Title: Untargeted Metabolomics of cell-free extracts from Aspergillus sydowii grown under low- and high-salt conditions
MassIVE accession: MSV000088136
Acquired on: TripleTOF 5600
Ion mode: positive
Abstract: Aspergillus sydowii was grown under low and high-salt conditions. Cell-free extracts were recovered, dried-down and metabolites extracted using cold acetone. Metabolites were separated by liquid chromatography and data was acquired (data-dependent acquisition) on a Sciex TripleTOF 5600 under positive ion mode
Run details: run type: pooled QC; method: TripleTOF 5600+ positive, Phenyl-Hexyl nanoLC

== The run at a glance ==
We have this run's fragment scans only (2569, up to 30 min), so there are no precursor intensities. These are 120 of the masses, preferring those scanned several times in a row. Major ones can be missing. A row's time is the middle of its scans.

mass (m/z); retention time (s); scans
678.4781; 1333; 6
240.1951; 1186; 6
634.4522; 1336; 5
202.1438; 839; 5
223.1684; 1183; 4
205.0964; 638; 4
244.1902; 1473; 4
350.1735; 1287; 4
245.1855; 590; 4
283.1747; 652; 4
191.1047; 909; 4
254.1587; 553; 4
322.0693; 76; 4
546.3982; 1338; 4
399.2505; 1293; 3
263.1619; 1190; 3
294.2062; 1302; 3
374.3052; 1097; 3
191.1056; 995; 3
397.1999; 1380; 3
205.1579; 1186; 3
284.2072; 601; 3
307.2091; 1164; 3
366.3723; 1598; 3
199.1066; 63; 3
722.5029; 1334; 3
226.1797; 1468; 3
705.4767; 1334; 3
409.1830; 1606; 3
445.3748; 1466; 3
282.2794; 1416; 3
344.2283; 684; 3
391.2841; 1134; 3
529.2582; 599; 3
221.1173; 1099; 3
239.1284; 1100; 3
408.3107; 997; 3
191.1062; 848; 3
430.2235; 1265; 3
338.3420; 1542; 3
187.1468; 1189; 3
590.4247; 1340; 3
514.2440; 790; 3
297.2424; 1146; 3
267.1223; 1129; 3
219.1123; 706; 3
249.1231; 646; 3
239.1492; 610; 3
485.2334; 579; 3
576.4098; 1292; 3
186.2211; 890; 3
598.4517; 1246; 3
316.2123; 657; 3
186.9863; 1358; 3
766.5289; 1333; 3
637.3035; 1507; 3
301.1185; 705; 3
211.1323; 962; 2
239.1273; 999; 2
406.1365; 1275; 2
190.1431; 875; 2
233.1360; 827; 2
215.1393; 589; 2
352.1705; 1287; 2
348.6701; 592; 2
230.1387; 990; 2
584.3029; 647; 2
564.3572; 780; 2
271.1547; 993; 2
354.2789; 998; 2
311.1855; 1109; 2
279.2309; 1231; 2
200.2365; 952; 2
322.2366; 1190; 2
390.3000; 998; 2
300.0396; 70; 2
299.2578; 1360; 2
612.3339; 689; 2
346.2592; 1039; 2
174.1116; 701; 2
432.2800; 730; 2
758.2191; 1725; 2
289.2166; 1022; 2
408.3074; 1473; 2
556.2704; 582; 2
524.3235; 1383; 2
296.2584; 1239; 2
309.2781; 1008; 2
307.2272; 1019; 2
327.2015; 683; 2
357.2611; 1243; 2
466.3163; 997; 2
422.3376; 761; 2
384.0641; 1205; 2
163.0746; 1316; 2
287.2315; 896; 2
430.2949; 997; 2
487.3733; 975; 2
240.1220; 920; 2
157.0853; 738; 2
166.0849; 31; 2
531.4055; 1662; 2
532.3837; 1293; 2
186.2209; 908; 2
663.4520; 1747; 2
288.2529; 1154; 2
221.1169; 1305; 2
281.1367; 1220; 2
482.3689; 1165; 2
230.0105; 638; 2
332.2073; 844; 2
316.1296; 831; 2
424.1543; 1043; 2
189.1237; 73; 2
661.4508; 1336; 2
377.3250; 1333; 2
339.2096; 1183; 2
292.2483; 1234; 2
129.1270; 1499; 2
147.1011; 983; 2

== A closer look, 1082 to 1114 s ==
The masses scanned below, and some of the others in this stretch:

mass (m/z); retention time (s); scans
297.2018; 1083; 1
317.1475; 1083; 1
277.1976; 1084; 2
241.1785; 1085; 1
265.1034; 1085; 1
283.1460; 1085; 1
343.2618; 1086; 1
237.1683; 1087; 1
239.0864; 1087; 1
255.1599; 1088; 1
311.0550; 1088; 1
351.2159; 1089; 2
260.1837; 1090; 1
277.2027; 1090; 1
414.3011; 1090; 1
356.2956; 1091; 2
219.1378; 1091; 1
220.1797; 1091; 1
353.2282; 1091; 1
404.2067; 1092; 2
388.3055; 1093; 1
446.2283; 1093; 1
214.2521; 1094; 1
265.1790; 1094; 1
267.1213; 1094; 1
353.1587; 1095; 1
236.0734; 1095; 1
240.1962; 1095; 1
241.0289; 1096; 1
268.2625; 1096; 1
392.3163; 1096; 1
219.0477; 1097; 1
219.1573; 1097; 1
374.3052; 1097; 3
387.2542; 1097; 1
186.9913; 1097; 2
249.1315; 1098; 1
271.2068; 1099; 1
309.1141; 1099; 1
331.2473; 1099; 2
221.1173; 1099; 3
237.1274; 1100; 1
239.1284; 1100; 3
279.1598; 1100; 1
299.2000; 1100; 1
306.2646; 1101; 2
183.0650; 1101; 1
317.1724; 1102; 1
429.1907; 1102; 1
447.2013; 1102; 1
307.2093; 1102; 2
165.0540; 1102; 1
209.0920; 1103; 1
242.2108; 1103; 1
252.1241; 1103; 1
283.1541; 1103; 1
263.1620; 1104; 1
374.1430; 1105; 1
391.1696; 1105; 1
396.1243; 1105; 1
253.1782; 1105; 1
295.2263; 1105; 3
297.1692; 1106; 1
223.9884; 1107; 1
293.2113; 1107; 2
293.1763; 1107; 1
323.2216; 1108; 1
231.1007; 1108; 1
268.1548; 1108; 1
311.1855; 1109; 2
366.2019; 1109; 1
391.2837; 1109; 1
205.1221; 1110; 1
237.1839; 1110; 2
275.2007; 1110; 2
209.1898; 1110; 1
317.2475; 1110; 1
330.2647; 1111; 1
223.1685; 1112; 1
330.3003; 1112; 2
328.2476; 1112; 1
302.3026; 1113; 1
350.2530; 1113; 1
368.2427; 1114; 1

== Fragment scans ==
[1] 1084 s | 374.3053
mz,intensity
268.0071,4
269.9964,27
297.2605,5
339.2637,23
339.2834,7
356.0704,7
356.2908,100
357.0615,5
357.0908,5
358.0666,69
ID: Best ion formula, uncertain: C24H40NO2+. This scan alone may not settle the call.

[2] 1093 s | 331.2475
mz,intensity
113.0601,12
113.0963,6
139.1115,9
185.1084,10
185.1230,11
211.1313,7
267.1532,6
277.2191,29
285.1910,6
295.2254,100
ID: Best ion formula, uncertain: C18H35O5+. Class: Fatty Acyls.
Peak assignments:
113.0601: C6H9O2+
113.0963: C7H13O+
139.1115: C9H15O+
277.2191: C18H29O2+
295.2254: C18H31O3+

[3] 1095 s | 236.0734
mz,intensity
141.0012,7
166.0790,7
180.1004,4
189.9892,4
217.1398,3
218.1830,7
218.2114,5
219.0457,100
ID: [M+NH4]+ of C12H10O2S, probably Diphenylsulfone, O=S(=O)(c1ccccc1)c1ccccc1. This scan alone may not settle the call.
Peak assignments:
141.0012: C6H5O2S+
219.0457: C12H11O2S+
Possible structures for C12H10O2S [M+NH4]+ (probability):
Diphenylsulfone, O=S(=O)(c1ccccc1)c1ccccc1 76%
not listed 24%

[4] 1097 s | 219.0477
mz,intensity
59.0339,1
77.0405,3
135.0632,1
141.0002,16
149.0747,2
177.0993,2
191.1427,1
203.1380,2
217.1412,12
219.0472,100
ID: Appears at about the same time as scan 3, and together they fit one molecule, C12H10O2S, as [M+NH4]+ there and [M+H]+ here. The ion is then C12H11O2S+.
Peak assignments:
77.0405: C6H5+
141.0002: C6H5O2S+
219.0472: C12H11O2S+ precursor

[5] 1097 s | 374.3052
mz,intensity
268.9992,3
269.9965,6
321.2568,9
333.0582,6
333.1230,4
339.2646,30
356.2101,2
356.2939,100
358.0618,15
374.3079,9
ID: Best ion formula, uncertain: C24H40NO2+.
Peak assignments:
321.2568: C24H33+
356.2939: C24H38NO+
374.3079: C24H40NO2+ precursor

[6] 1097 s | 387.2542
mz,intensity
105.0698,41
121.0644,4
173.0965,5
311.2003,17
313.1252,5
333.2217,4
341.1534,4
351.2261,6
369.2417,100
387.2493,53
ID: Ranked ion formulas (unconfirmed): C24H35O4+ 0.92. If right, neutral C24H34O4, [M+H]+. If C24H35O4+: peaks explained: 369.2417 C24H33O3+, 333.2217 C24H29O+, 311.2003 C21H27O2+, 173.0965 C12H13O+, 105.0698 C8H9+.

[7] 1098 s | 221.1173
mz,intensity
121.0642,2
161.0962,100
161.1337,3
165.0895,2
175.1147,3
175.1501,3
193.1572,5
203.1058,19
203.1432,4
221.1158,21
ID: The ion is C13H17O3+.
Peak assignments:
161.0962: C11H13O+
203.1058: C13H15O2+
221.1158: C13H17O3+ precursor

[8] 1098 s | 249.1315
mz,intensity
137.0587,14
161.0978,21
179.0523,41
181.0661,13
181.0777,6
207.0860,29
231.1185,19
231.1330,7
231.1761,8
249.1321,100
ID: Ranked ion formulas (unconfirmed): C15H21OS+ 0.55. If C15H21OS+: peaks explained: 231.1185 C15H19S+, 207.0860 C12H15OS+, 179.0523 C10H11OS+, 161.0978 C11H13O+. Losses from the precursor: C3H6 to 207.0860.

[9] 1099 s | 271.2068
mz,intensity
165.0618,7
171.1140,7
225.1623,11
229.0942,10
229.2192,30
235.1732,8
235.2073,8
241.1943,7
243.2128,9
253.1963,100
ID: Ranked ion formulas (unconfirmed): C19H27O+ 0.87. If C19H27O+: assigned product ions: 253.1963 C19H25+, 243.2128 C18H27+, 241.1943 C18H25+, 225.1623 C17H21+. Losses from the precursor: H2O to 253.1963.

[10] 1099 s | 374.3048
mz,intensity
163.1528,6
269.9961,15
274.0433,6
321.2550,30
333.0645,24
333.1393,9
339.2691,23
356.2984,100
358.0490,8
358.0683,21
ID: Ion C24H40NO2+, likely [M+H]+ of C24H39NO2; structure open.
Peak assignments:
339.2691: C24H35O+
356.2984: C24H38NO+
Possible structures (probability):
CC(CCC(N)=O)C1CCC2C3CC=C4CC(O)CCC4(C)C3CCC12C as [M+H]+ 29%
CC(CCC(N)=O)C1CCC2C3CCC4CC(O)CCC4(C)C3CC(O)C12C as [M+H-H2O]+ 17%
CC(CCC(N)=O)C1CCC2C3=CCC4CC(O)CCC4(C)C3CCC21C as [M+H]+ 12%
not listed 42%

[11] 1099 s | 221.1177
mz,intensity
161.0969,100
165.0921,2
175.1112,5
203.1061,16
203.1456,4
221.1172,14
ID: The ion is C13H17O3+.
Peak assignments:
161.0969: C11H13O+
175.1112: C12H15O+
203.1061: C13H15O2+
221.1172: C13H17O3+ precursor

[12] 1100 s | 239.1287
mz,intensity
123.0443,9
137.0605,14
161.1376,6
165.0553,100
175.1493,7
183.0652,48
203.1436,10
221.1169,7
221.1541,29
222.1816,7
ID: Ranked ion formulas (unconfirmed): C13H19O4+ 0.70. If right, neutral C13H18O4, [M+H]+. If C13H19O4+: assigned product ions: 221.1169 C13H17O3+, 183.0652 C9H11O4+, 165.0553 C9H9O3+, 137.0605 C8H9O2+, 123.0443 C7H7O2+.

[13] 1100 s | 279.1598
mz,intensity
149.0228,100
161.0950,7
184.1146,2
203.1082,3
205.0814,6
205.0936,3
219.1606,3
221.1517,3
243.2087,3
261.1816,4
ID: Ion C16H23O4+, likely [M+H]+ of C16H22O4; structure open. Class: Benzene and substituted derivatives.
Peak assignments:
149.0228: C8H5O3+
161.0950: C11H13O+
Possible structures for C16H22O4 [M+H]+ (probability):
Dibutyl phthalate, CCCCOC(=O)c1ccccc1C(=O)OCCCC 25%
Butyl isobutyl phthalate, CCCCOC(=O)c1ccccc1C(=O)OCC(C)C 10%
Octyl hydrogen phthalate, CCCCCCCCOC(=O)c1ccccc1C(=O)O 3%
Diisobutyl phthalate, CC(C)COC(=O)c1ccccc1C(=O)OCC(C)C 3%
not listed 59%

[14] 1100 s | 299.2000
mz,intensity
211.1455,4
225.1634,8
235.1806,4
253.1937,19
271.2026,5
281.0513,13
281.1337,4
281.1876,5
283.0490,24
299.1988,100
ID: Best ion formula, uncertain: C20H27O2+.

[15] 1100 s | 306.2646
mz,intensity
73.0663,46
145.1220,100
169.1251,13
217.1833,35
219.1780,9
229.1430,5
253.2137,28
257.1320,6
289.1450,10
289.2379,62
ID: Ranked ion formulas (unconfirmed): C16H36NO4+ 0.63. If right, neutral C16H32O4, [M+NH4]+. If C16H36NO4+: assigned ions: 289.2379 C16H33O4+, 145.1220 C8H17O2+, 73.0663 C4H9O+. Losses from the precursor: NH3 to 289.2379.

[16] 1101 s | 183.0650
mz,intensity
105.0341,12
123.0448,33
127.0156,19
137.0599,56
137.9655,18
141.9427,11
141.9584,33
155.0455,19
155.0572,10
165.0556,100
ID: Ion C9H11O4+, likely [M+H]+ of C9H10O4; structure open.
Peak assignments:
105.0341: C7H5O+
123.0448: C7H7O2+
137.0599: C8H9O2+
165.0556: C9H9O3+
Possible structures for C9H10O4 [M+H]+ (probability):
Dihydrocaffeic acid, O=C(O)CCc1ccc(O)c(O)c1 15%
COc1ccc(CC(=O)O)cc1O 5%
4-Hydroxyphenyllactic acid, CC(O)(C(=O)O)c1ccc(O)cc1 4%
not listed 76%

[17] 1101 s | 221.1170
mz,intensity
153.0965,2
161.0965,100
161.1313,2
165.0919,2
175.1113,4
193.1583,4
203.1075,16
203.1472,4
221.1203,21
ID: The ion is C13H17O3+.
Peak assignments:
161.0965: C11H13O+
203.1075: C13H15O2+
221.1203: C13H17O3+ precursor

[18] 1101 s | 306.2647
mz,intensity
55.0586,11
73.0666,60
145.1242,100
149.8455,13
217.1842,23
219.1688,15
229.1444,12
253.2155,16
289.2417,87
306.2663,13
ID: Small ions: 145.1242 C8H17O2+, 73.0666 C4H9O+.

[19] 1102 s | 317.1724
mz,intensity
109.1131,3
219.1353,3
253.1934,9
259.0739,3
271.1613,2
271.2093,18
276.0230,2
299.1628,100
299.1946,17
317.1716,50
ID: Best ion formula, uncertain: C17H26NaO4+.
Peak assignments:
299.1628: C17H24NaO3+
317.1716: C17H26NaO4+ precursor
Possible structures for C17H26O4 [M+Na]+ (probability):
2-decyl-4,6-dihydroxybenzoic acid, CCCCCCCCCCc1cc(O)cc(O)c1C(=O)O 12%
CCCCCCCCCc1cc(OC)cc(O)c1C(=O)O (in silico) 8%
4-decyl-2,3-dihydroxybenzoic acid, CCCCCCCCCCc1ccc(C(=O)O)c(O)c1O 7%
2-hydroxy-6-(10-hydroxydecyl)benzoic acid, O=C(O)c1c(O)cccc1CCCCCCCCCCO 4%
3-decyl-2,6-dihydroxybenzoic acid, CCCCCCCCCCc1ccc(O)c(C(=O)O)c1O 3%
not listed 66%

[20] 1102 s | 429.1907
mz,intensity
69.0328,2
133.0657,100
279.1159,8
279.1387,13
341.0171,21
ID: The ion is C24H29O7+. This ion alone may not settle the call.
Peak assignments:
133.0657: C9H9O+
279.1159: C22H15+
279.1387: C19H19O2+

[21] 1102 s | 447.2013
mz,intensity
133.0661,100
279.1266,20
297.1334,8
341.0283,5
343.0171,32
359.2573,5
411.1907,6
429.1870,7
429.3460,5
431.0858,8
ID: Ion C24H31O8+, likely [M+H]+ of C24H30O8; structure open. Class: Benzene and substituted derivatives.
Peak assignments:
133.0661: C9H9O+
297.1334: C15H21O6+

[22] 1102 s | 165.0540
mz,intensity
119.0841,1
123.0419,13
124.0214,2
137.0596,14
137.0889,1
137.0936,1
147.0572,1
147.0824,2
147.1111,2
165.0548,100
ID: Comes out with scan 16, and the two masses fit one molecule, C9H10O4, as [M+H]+ there and [M+H-H2O]+ here. The ion is then C9H9O3+.

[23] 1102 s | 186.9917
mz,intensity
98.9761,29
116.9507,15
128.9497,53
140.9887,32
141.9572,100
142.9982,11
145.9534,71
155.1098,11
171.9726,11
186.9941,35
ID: Likely inorganic or metal-containing ion.

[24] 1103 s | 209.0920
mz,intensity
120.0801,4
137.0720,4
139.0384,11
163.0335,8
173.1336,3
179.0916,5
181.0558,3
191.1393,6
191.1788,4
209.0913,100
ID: Best ion formula, uncertain: C10H13N2O3+.

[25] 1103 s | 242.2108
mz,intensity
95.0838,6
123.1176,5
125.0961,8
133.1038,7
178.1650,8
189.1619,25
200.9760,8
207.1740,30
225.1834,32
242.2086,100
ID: Losses from the precursor: H2O + NH3 to 207.1740. Small ions: 123.1176 C9H15+.

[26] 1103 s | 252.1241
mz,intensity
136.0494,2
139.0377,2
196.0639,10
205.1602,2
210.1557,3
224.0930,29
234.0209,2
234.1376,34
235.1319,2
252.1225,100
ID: Losses from the precursor: C2H4 to 224.0930, C4H8 to 196.0639.

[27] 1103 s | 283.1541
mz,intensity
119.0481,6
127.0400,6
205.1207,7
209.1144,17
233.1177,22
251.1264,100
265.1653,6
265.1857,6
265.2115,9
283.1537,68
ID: Ion C15H23O5+, likely [M+H]+ of C15H22O5; structure open.
Peak assignments:
119.0481: C8H7O+
127.0400: C6H7O3+
233.1177: C14H17O3+
251.1264: C14H19O4+
283.1537: C15H23O5+ precursor

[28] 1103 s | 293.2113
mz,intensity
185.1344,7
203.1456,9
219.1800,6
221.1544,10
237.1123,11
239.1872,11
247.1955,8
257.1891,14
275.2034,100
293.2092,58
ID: Ion C18H29O3+, likely [M+H]+ of C18H28O3; structure open.
Peak assignments:
203.1456: C14H19O+
221.1544: C14H21O2+
257.1891: C18H25O+
275.2034: C18H27O2+
293.2092: C18H29O3+ precursor

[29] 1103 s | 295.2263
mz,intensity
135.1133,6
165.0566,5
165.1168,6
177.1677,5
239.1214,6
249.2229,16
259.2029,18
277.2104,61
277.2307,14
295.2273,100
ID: Ion C18H31O3+, likely [M+H]+ of C18H30O3; structure open.

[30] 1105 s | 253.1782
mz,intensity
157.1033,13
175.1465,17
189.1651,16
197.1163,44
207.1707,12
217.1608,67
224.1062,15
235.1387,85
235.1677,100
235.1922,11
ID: The ion is C15H25O3+.
Peak assignments:
189.1651: C14H21+
197.1163: C11H17O3+
217.1608: C15H21O+
235.1677: C15H23O2+

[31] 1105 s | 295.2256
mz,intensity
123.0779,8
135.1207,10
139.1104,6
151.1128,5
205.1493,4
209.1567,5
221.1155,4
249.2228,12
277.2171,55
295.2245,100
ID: Ion C18H31O3+, likely [M+H]+ of C18H30O3; structure open.
Peak assignments:
151.1128: C10H15O+
249.2228: C17H29O+
277.2171: C18H29O2+
295.2245: C18H31O3+ precursor

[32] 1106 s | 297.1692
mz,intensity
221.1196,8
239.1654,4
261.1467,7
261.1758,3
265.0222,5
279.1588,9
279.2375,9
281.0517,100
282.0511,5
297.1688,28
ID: Likely siloxane background ion.

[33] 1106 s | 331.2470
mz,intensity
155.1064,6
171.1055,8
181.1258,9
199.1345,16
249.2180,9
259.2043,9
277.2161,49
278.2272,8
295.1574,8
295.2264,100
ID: Ion C18H35O5+, likely [M+H]+ of C18H34O5; structure open. Class: Fatty Acyls.
Peak assignments:
155.1064: C9H15O2+
199.1345: C11H19O3+
259.2043: C18H27O+
277.2161: C18H29O2+
295.2264: C18H31O3+

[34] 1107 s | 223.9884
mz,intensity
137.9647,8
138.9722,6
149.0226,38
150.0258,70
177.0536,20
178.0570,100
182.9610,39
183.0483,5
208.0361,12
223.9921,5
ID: Likely inorganic or metal-containing ion. This scan alone may not settle the call.

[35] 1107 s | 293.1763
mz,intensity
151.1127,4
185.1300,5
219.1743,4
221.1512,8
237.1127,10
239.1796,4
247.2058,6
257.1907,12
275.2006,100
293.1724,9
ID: The ion is C17H25O4+. This scan alone may not settle the call. Much of the strong signal is not assigned to this ion.

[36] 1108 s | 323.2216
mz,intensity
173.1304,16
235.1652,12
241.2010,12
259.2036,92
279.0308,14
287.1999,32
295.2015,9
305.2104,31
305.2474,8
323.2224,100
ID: Losses from the precursor: H2O to 305.2104, 2 H2O to 287.1999.

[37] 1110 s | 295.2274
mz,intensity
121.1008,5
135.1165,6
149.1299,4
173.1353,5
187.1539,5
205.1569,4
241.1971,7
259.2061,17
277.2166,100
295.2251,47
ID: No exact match. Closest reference: FA 18:2;O ([M+H]+ 297.2424), shifted by -2.0157 (-H2). (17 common, 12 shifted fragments) Ion C18H31O3+, neutral C18H30O3. The formula is firmer than the structure.
Peak assignments:
121.1008: C9H13+
135.1165: C10H15+
241.1971: C18H25+
259.2061: C18H27O+
277.2166: C18H29O2+
295.2251: C18H31O3+ precursor

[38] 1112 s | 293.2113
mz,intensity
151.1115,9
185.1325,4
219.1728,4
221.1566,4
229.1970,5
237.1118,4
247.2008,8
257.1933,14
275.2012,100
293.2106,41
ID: The ion is C18H29O3+.
Peak assignments:
151.1115: C10H15O+
229.1970: C17H25+
257.1933: C18H25O+
275.2012: C18H27O2+
293.2106: C18H29O3+ precursor

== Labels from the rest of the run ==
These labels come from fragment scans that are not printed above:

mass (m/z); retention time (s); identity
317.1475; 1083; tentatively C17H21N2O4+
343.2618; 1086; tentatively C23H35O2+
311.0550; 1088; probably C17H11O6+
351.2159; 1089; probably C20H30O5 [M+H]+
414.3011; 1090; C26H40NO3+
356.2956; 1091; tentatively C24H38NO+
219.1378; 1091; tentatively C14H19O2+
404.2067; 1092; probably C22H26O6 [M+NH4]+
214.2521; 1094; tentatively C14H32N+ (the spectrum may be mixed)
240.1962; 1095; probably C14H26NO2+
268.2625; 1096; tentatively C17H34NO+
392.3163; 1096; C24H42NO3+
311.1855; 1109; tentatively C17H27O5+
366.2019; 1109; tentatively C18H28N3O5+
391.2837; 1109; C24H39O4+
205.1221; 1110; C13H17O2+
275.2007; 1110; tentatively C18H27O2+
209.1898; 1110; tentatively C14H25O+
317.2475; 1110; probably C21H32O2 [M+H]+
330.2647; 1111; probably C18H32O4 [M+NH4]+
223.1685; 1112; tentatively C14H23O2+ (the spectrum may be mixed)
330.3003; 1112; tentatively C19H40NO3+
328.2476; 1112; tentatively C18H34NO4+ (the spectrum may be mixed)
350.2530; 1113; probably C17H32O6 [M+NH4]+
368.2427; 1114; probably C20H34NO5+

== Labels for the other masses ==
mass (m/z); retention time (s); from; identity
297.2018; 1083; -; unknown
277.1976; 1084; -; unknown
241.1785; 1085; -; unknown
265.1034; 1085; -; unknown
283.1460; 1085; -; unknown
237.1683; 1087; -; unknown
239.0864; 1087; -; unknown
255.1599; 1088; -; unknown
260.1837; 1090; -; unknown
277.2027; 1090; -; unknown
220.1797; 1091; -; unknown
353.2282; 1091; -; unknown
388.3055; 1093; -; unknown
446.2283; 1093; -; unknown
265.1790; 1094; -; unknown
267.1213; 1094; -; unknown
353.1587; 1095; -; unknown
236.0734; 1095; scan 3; likely Diphenylsulfone, C12H10O2S [M+NH4]+, usually a lab contaminant
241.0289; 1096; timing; probably [M+Na]+ of the molecule that gives 236.0734 (likely Diphenylsulfone), usually a lab contaminant
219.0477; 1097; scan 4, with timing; probably [M+H]+ of the molecule that gives 236.0734 (likely Diphenylsulfone), usually a lab contaminant
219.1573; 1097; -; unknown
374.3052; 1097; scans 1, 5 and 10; probably C24H39NO2 [M+H]+
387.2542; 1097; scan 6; unknown
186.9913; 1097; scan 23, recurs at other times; probably an inorganic or metal-containing ion (perhaps background, or a peak's tail)
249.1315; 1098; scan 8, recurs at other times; unknown (perhaps background, or a peak's tail)
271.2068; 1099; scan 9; unknown
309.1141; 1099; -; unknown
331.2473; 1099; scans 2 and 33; probably C18H34O5 [M+H]+
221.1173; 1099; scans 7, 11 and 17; C13H17O3+
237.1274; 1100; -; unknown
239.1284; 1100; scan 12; unknown
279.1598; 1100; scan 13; probably C16H22O4 [M+H]+
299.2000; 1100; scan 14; tentatively C20H27O2+
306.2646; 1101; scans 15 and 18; unknown
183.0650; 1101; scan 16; probably C9H10O4 [M+H]+
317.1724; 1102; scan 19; tentatively C17H26NaO4+
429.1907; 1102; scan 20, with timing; probably [M+H-H2O]+ of the molecule that gives 447.2013 (C24H30O8)
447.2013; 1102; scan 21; probably C24H30O8 [M+H]+
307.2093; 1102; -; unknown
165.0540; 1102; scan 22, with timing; probably [M+H-H2O]+ of the molecule that gives 183.0650 (C9H10O4)
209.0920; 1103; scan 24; tentatively C10H13N2O3+
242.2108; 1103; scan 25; unknown
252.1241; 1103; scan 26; unknown
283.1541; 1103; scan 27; probably C15H22O5 [M+H]+
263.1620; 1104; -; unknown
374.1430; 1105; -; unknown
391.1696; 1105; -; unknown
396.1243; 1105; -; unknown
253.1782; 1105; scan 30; C15H25O3+
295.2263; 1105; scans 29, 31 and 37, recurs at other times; probably C18H30O3 [M+H]+ (perhaps background, or a peak's tail)
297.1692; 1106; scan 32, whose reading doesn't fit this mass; unknown
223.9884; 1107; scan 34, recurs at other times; probably an inorganic or metal-containing ion (perhaps background, or a peak's tail)
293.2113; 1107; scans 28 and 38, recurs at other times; probably C18H28O3 [M+H]+ (perhaps background, or a peak's tail)
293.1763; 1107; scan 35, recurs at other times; probably C17H25O4+ (the spectrum may be mixed) (perhaps background, or a peak's tail)
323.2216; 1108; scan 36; unknown
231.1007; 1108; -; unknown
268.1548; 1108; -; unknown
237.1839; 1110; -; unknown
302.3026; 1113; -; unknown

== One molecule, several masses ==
- At 1095 s, 3 masses probably come from one molecule, likely Diphenylsulfone (C12H10O2S), usually a lab contaminant: 236.0734 [M+NH4]+, 219.0477 [M+H]+ and 241.0289 [M+Na]+.
- At 1101 s, 2 masses probably come from one molecule, C9H10O4: 183.0650 [M+H]+ and 165.0540 [M+H-H2O]+.
- At 1102 s, 2 masses probably come from one molecule, C24H30O8: 447.2013 [M+H]+ and 429.1907 [M+H-H2O]+.